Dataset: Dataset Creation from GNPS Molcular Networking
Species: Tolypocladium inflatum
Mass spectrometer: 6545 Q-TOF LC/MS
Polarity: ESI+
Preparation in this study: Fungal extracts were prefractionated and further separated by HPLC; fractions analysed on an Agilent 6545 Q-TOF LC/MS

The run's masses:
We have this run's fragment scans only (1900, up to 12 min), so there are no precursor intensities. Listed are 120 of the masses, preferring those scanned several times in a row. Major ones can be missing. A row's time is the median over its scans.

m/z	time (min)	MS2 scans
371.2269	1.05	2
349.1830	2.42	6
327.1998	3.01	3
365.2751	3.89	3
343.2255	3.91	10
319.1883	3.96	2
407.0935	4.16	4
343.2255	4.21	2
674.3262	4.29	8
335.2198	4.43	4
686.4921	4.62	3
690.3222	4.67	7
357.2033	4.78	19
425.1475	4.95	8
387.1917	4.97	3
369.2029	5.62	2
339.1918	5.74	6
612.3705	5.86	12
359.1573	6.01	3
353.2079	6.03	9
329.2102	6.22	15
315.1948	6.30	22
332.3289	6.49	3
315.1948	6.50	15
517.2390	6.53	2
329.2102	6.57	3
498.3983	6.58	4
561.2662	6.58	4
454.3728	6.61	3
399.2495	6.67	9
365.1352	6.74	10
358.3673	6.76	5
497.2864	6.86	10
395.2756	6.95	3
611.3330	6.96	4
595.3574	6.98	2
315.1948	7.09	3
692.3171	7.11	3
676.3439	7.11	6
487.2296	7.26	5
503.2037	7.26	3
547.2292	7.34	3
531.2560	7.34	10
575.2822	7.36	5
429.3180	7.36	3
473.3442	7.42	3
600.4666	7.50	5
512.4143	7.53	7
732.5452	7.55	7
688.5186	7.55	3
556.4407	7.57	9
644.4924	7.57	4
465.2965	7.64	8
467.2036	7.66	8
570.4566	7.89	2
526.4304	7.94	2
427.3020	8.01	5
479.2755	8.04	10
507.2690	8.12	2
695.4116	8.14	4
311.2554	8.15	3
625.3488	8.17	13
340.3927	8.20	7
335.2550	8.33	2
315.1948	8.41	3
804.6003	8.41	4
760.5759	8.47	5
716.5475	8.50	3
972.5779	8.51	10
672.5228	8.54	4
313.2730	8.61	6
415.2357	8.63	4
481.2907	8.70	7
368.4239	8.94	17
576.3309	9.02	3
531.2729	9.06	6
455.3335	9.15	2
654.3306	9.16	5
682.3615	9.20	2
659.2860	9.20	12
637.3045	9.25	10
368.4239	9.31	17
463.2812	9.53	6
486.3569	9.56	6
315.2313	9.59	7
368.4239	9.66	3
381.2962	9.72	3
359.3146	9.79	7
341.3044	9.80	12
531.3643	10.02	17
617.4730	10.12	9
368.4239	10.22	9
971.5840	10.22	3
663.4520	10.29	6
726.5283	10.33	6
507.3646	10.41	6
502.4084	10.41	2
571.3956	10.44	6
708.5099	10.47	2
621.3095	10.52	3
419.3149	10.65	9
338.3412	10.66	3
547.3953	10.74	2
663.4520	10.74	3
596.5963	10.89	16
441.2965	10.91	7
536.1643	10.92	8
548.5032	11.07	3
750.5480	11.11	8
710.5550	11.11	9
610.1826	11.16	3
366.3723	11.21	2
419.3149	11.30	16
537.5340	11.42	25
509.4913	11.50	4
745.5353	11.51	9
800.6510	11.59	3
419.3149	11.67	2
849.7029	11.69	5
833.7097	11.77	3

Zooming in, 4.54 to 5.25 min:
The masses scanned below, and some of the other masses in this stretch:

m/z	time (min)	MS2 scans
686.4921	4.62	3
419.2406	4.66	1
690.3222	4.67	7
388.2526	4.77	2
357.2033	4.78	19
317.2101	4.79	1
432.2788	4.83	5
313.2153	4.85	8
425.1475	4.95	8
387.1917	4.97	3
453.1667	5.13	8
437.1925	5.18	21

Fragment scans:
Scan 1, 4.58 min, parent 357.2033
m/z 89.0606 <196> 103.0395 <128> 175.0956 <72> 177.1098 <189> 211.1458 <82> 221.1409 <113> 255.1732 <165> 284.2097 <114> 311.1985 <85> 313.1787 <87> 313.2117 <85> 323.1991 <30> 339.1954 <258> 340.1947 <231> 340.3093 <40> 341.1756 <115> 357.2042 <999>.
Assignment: Tentative composition C20H30NaO4+.

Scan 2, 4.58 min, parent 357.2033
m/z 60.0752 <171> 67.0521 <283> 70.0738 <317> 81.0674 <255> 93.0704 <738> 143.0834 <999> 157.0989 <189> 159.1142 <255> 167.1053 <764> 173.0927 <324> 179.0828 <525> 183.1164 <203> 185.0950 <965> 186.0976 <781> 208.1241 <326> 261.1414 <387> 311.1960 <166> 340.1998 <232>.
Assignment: Tentative composition C20H30NaO4+.
Assigned peaks: 93.0704: C7H9+ | 173.0927: C10H14NaO+ | 183.1164: C14H15+ | 185.0950: C13H13O+ | 311.1960: C19H28NaO2+ | 340.1998: C20H29NaO3+•

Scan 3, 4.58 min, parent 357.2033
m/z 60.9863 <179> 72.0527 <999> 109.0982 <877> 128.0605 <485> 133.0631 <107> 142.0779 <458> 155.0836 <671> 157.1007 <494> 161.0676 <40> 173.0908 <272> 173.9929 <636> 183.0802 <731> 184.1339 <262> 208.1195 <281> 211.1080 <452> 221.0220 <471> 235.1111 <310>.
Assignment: Tentative composition C20H30NaO4+. This scan alone may not settle the call.
Assigned peaks: 133.0631: C7H10NaO+ | 142.0779: C11H10+• | 157.1007: C12H13+ | 183.0802: C13H11O+ | 211.1080: C13H16NaO+

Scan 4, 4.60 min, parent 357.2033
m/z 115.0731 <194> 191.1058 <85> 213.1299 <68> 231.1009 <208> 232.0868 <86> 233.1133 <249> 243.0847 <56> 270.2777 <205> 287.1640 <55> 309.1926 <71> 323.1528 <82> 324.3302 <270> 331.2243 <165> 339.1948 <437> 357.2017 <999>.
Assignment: Tentative composition C20H30NaO4+. This scan alone may not settle the call.

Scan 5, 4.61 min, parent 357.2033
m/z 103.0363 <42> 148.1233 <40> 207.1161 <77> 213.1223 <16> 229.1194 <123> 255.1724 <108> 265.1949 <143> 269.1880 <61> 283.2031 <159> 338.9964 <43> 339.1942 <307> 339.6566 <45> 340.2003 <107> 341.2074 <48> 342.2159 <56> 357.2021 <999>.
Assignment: Ion C20H30NaO4+, likely [M+Na]+ of C20H30O4; structure open.
Assigned peaks: 229.1194: C13H18NaO2+ | 265.1949: C20H25+ | 283.2031: C18H28NaO+ | 339.1942: C20H28NaO3+ | 357.2021: C20H30NaO4+ precursor

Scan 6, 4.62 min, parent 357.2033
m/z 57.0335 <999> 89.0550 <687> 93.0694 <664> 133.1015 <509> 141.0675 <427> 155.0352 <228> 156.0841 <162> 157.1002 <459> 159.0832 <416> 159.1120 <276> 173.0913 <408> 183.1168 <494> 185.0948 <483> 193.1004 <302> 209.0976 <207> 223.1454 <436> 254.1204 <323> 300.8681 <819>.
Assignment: Tentative composition C20H30NaO4+. This scan alone may not settle the call.
Assigned peaks: 57.0335: C3H5O+ | 93.0694: C7H9+ | 133.1015: C10H13+ | 157.1002: C12H13+ | 183.1168: C14H15+ | 185.0948: C13H13O+ | 193.1004: C15H13+

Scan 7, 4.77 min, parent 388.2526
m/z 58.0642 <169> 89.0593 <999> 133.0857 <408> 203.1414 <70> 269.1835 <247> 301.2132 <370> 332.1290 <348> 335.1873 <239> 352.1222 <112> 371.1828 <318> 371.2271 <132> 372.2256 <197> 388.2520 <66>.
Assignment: Tentative composition C16H38NO9+. The call may need more than this one scan.

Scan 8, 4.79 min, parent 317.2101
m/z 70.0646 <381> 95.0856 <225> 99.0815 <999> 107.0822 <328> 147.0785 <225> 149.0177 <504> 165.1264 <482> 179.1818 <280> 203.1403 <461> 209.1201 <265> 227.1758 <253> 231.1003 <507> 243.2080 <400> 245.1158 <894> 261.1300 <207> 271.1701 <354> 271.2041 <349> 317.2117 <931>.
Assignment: Neutral losses: CH2O2 to 271.2041. Small ions: 95.0856 C7H11+, 70.0646 C4H8N+. Commonly read as 70.0646 (proline immonium), though other structures fit.

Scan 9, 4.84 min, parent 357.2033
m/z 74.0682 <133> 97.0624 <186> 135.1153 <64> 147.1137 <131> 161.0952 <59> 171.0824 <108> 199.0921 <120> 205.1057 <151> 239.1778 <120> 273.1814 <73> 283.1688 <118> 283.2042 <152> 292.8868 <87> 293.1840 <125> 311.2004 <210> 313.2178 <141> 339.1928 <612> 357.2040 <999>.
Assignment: Tentative composition C20H30NaO4+.
Assigned peaks: 97.0624: C4H10NaO+ | 161.0952: C11H13O+ | 273.1814: C16H26NaO2+ | 283.1688: C19H23O2+ | 339.1928: C20H28NaO3+ | 357.2040: C20H30NaO4+ precursor

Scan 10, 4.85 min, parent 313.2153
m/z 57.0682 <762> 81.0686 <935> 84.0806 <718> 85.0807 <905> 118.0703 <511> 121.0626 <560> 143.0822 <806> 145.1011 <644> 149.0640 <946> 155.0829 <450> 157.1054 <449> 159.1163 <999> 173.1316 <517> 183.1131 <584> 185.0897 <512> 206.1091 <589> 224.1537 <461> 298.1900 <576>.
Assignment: Small ions: 173.1316 C13H17+, 159.1163 C12H15+, 145.1011 C11H13+, 84.0806 C5H10N+. Commonly read as 84.0806 (lysine or pipecolate immonium), though other structures fit.

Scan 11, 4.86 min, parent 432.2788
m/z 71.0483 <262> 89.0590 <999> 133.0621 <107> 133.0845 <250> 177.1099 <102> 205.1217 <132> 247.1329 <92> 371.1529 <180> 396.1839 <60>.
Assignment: [M+NH4]+ of C18H38O10, probably Nonaethylene glycol, OCCOCCOCCOCCOCCOCCOCCOCCOCCO. This scan alone may not settle the call.
Candidates for C18H38O10 [M+NH4]+, with the chance of each: 77% Nonaethylene glycol, OCCOCCOCCOCCOCCOCCOCCOCCOCCO | 23% none of these
Assigned peaks: 71.0483: C4H7O+ | 89.0590: C4H9O2+ (*CCOCCO) | 205.1217: C13H17O2+

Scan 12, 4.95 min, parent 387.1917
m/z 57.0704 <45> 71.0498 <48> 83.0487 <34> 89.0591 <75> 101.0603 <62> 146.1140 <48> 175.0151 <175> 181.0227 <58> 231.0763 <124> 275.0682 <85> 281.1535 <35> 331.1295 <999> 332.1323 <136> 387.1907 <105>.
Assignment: Tentative composition C21H27N2O5+.
Assigned peaks: 57.0704: C4H9+ | 71.0498: C4H7O+ | 101.0603: C5H9O2+ | 231.0763: C12H11N2O3+ | 331.1295: C17H19N2O5+ | 387.1907: C21H27N2O5+ precursor

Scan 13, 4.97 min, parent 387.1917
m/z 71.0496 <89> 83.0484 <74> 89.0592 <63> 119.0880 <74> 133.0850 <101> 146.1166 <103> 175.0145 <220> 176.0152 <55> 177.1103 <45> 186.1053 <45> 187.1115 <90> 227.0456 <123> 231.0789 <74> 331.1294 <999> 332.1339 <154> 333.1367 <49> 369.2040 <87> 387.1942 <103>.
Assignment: Tentative composition C21H27N2O5+.
Assigned peaks: 71.0496: C4H7O+ | 83.0484: C5H7O+ | 146.1166: C7H16NO2+ | 187.1115: C13H15O+ | 227.0456: C12H7N2O3+ | 331.1294: C17H19N2O5+ | 387.1942: C21H27N2O5+ precursor

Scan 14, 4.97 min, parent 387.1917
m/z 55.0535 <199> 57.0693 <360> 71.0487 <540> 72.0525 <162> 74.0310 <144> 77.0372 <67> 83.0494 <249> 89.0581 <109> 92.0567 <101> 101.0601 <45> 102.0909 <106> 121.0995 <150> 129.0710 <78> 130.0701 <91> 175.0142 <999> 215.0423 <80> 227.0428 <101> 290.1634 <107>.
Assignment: Ion C19H32O6P+, likely [M+H]+ of C19H31O6P; structure open.
Candidates for C19H31O6P [M+H]+, with the chance of each: 17% CC(C)(C)c1ccc(OP2(=O)OCC(CO)(CO)CO2)c(C(C)(C)C)c1 (in silico) | 83% none of these
Assigned peaks: 55.0535: C4H7+ | 57.0693: C4H9+ | 71.0487: C4H7O+ | 83.0494: C5H7O+ | 101.0601: C5H9O2+ | 175.0142: C6H8O4P+

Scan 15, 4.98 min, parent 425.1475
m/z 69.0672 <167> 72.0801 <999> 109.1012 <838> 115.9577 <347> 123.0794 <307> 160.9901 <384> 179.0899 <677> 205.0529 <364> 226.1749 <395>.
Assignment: Comes out with scan 14, and together they fit one molecule, C19H31O6P, as [M+H]+ there and [M+K]+ here. That would make the ion C19H31KO6P+.

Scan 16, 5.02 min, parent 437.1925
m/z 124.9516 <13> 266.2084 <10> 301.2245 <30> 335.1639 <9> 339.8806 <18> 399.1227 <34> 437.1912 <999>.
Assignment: Tentative composition C24H30NaO6+. This scan alone may not settle the call.

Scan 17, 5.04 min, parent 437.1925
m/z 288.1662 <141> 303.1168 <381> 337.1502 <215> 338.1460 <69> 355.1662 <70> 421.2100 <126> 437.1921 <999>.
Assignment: Tentative composition C24H30NaO6+. This scan alone may not settle the call.

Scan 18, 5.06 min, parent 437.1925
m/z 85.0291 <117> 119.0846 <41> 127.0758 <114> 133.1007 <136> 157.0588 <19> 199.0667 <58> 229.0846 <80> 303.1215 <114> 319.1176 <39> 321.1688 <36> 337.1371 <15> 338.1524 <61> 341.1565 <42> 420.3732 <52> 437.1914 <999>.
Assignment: Tentative composition C24H30NaO6+. This scan alone may not settle the call.
Candidates for C24H30O6 [M+Na]+, with the chance of each: 27% Dimethyldibenzylidene sorbitol, Cc1ccc(C2OC3COC(c4ccc(C)c(C)c4)OC3C(C(O)CO)O2)cc1C | 14% CCc1ccc(C2OC3COC(c4ccc(CC)cc4)OC3C(C(O)CO)O2)cc1 | 59% none of these
Assigned peaks: 85.0291: C4H5O2+ | 119.0846: C9H11+ | 127.0758: C7H11O2+ | 133.1007: C10H13+ | 319.1176: C17H19O6+ | 338.1524: C21H22O4+• | 437.1914: C24H30NaO6+ precursor

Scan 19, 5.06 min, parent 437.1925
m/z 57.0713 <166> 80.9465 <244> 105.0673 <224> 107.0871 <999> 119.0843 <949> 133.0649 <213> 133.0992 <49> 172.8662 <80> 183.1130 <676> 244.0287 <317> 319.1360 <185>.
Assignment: Tentative composition C24H30NaO6+. This scan alone may not settle the call.

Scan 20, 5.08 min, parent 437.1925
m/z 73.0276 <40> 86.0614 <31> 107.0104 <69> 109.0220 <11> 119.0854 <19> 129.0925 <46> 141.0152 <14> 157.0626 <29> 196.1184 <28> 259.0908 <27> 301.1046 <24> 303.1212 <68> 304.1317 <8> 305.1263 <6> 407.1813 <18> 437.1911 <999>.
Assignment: Tentative composition C24H30NaO6+.
Candidates for C24H30O6 [M+Na]+, with the chance of each: 17% Dimethyldibenzylidene sorbitol, Cc1ccc(C2OC3COC(c4ccc(C)c(C)c4)OC3C(C(O)CO)O2)cc1C | 8% CCc1ccc(C2OC3COC(c4ccc(CC)cc4)OC3C(C(O)CO)O2)cc1 | 75% none of these
Assigned peaks: 73.0276: C3H5O2+ | 107.0104: C4H4NaO2+ | 119.0854: C9H11+ | 141.0152: C4H6NaO4+ | 157.0626: C9H10NaO+ | 301.1046: C15H18NaO5+ | 304.1317: C17H20O5+• | 407.1813: C23H28NaO5+ | 437.1911: C24H30NaO6+ precursor

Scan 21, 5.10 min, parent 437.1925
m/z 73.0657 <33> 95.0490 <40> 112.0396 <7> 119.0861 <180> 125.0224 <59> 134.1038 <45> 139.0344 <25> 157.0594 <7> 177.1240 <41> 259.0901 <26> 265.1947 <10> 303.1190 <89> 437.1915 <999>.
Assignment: Tentative composition C24H30NaO6+.
Candidates for C24H30O6 [M+Na]+, with the chance of each: 43% Dimethyldibenzylidene sorbitol, Cc1ccc(C2OC3COC(c4ccc(C)c(C)c4)OC3C(C(O)CO)O2)cc1C | 23% CCc1ccc(C2OC3COC(c4ccc(CC)cc4)OC3C(C(O)CO)O2)cc1 | 34% none of these
Assigned peaks: 95.0490: C6H7O+ | 119.0861: C9H11+ | 125.0224: C6H5O3+ | 177.1240: C10H18NaO+ | 265.1947: C20H25+ | 303.1190: C15H20NaO5+ | 437.1915: C24H30NaO6+ precursor

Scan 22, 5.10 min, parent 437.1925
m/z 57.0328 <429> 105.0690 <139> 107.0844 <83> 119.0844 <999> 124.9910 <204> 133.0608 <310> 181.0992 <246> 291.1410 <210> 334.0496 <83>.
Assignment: Tentative composition C24H30NaO6+. This scan alone may not settle the call.
Candidates for C24H30O6 [M+Na]+, with the chance of each: 27% Dimethyldibenzylidene sorbitol, Cc1ccc(C2OC3COC(c4ccc(C)c(C)c4)OC3C(C(O)CO)O2)cc1C | 14% CCc1ccc(C2OC3COC(c4ccc(CC)cc4)OC3C(C(O)CO)O2)cc1 | 59% none of these
Assigned peaks: 57.0328: C3H5O+ | 105.0690: C8H9+ | 107.0844: C8H11+ | 119.0844: C9H11+

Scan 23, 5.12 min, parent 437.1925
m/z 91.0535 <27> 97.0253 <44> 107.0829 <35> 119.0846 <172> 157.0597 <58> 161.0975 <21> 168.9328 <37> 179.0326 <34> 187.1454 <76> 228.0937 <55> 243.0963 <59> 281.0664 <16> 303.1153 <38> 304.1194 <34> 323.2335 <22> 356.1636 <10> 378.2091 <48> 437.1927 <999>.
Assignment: Tentative composition C24H30NaO6+. This scan alone may not settle the call.
Candidates for C24H30O6 [M+Na]+, with the chance of each: 27% Dimethyldibenzylidene sorbitol, Cc1ccc(C2OC3COC(c4ccc(C)c(C)c4)OC3C(C(O)CO)O2)cc1C | 14% CCc1ccc(C2OC3COC(c4ccc(CC)cc4)OC3C(C(O)CO)O2)cc1 | 59% none of these
Assigned peaks: 91.0535: C7H7+ | 97.0253: C3H6NaO2+ | 119.0846: C9H11+ | 179.0326: C9H7O4+ | 228.0937: C18H12+• | 437.1927: C24H30NaO6+ precursor

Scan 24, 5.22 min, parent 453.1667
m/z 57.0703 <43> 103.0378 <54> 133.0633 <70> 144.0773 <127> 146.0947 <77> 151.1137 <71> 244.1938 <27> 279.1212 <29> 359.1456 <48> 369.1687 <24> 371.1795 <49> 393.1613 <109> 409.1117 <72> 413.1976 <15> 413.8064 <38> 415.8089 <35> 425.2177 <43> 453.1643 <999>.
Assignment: Small ions: 103.0378 C4H7O3+, 57.0703 C4H9+.

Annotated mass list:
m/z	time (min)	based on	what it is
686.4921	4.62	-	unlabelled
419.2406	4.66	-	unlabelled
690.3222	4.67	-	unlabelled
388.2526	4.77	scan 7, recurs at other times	tentatively C16H38NO9+ (perhaps background, or a peak's tail)
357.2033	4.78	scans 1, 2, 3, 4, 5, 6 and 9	probably C20H30O4 [M+Na]+
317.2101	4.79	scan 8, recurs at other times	unlabelled (perhaps background, or a peak's tail)
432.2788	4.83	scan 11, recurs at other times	likely Nonaethylene glycol, C18H38O10 [M+NH4]+, usually a lab contaminant (perhaps background, or a peak's tail)
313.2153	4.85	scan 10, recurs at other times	unlabelled (perhaps background, or a peak's tail)
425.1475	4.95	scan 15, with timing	probably [M+K]+ of the molecule that gives 387.1917 (C19H31O6P)
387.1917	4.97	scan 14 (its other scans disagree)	probably C19H31O6P [M+H]+
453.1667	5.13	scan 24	unlabelled
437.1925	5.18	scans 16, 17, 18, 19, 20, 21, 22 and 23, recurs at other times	tentatively C24H30NaO6+ (perhaps background, or a peak's tail)

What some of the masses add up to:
- At 4.97 min, 2 masses probably come from one molecule, C19H31O6P: 387.1917 [M+H]+ and 425.1475 [M+K]+.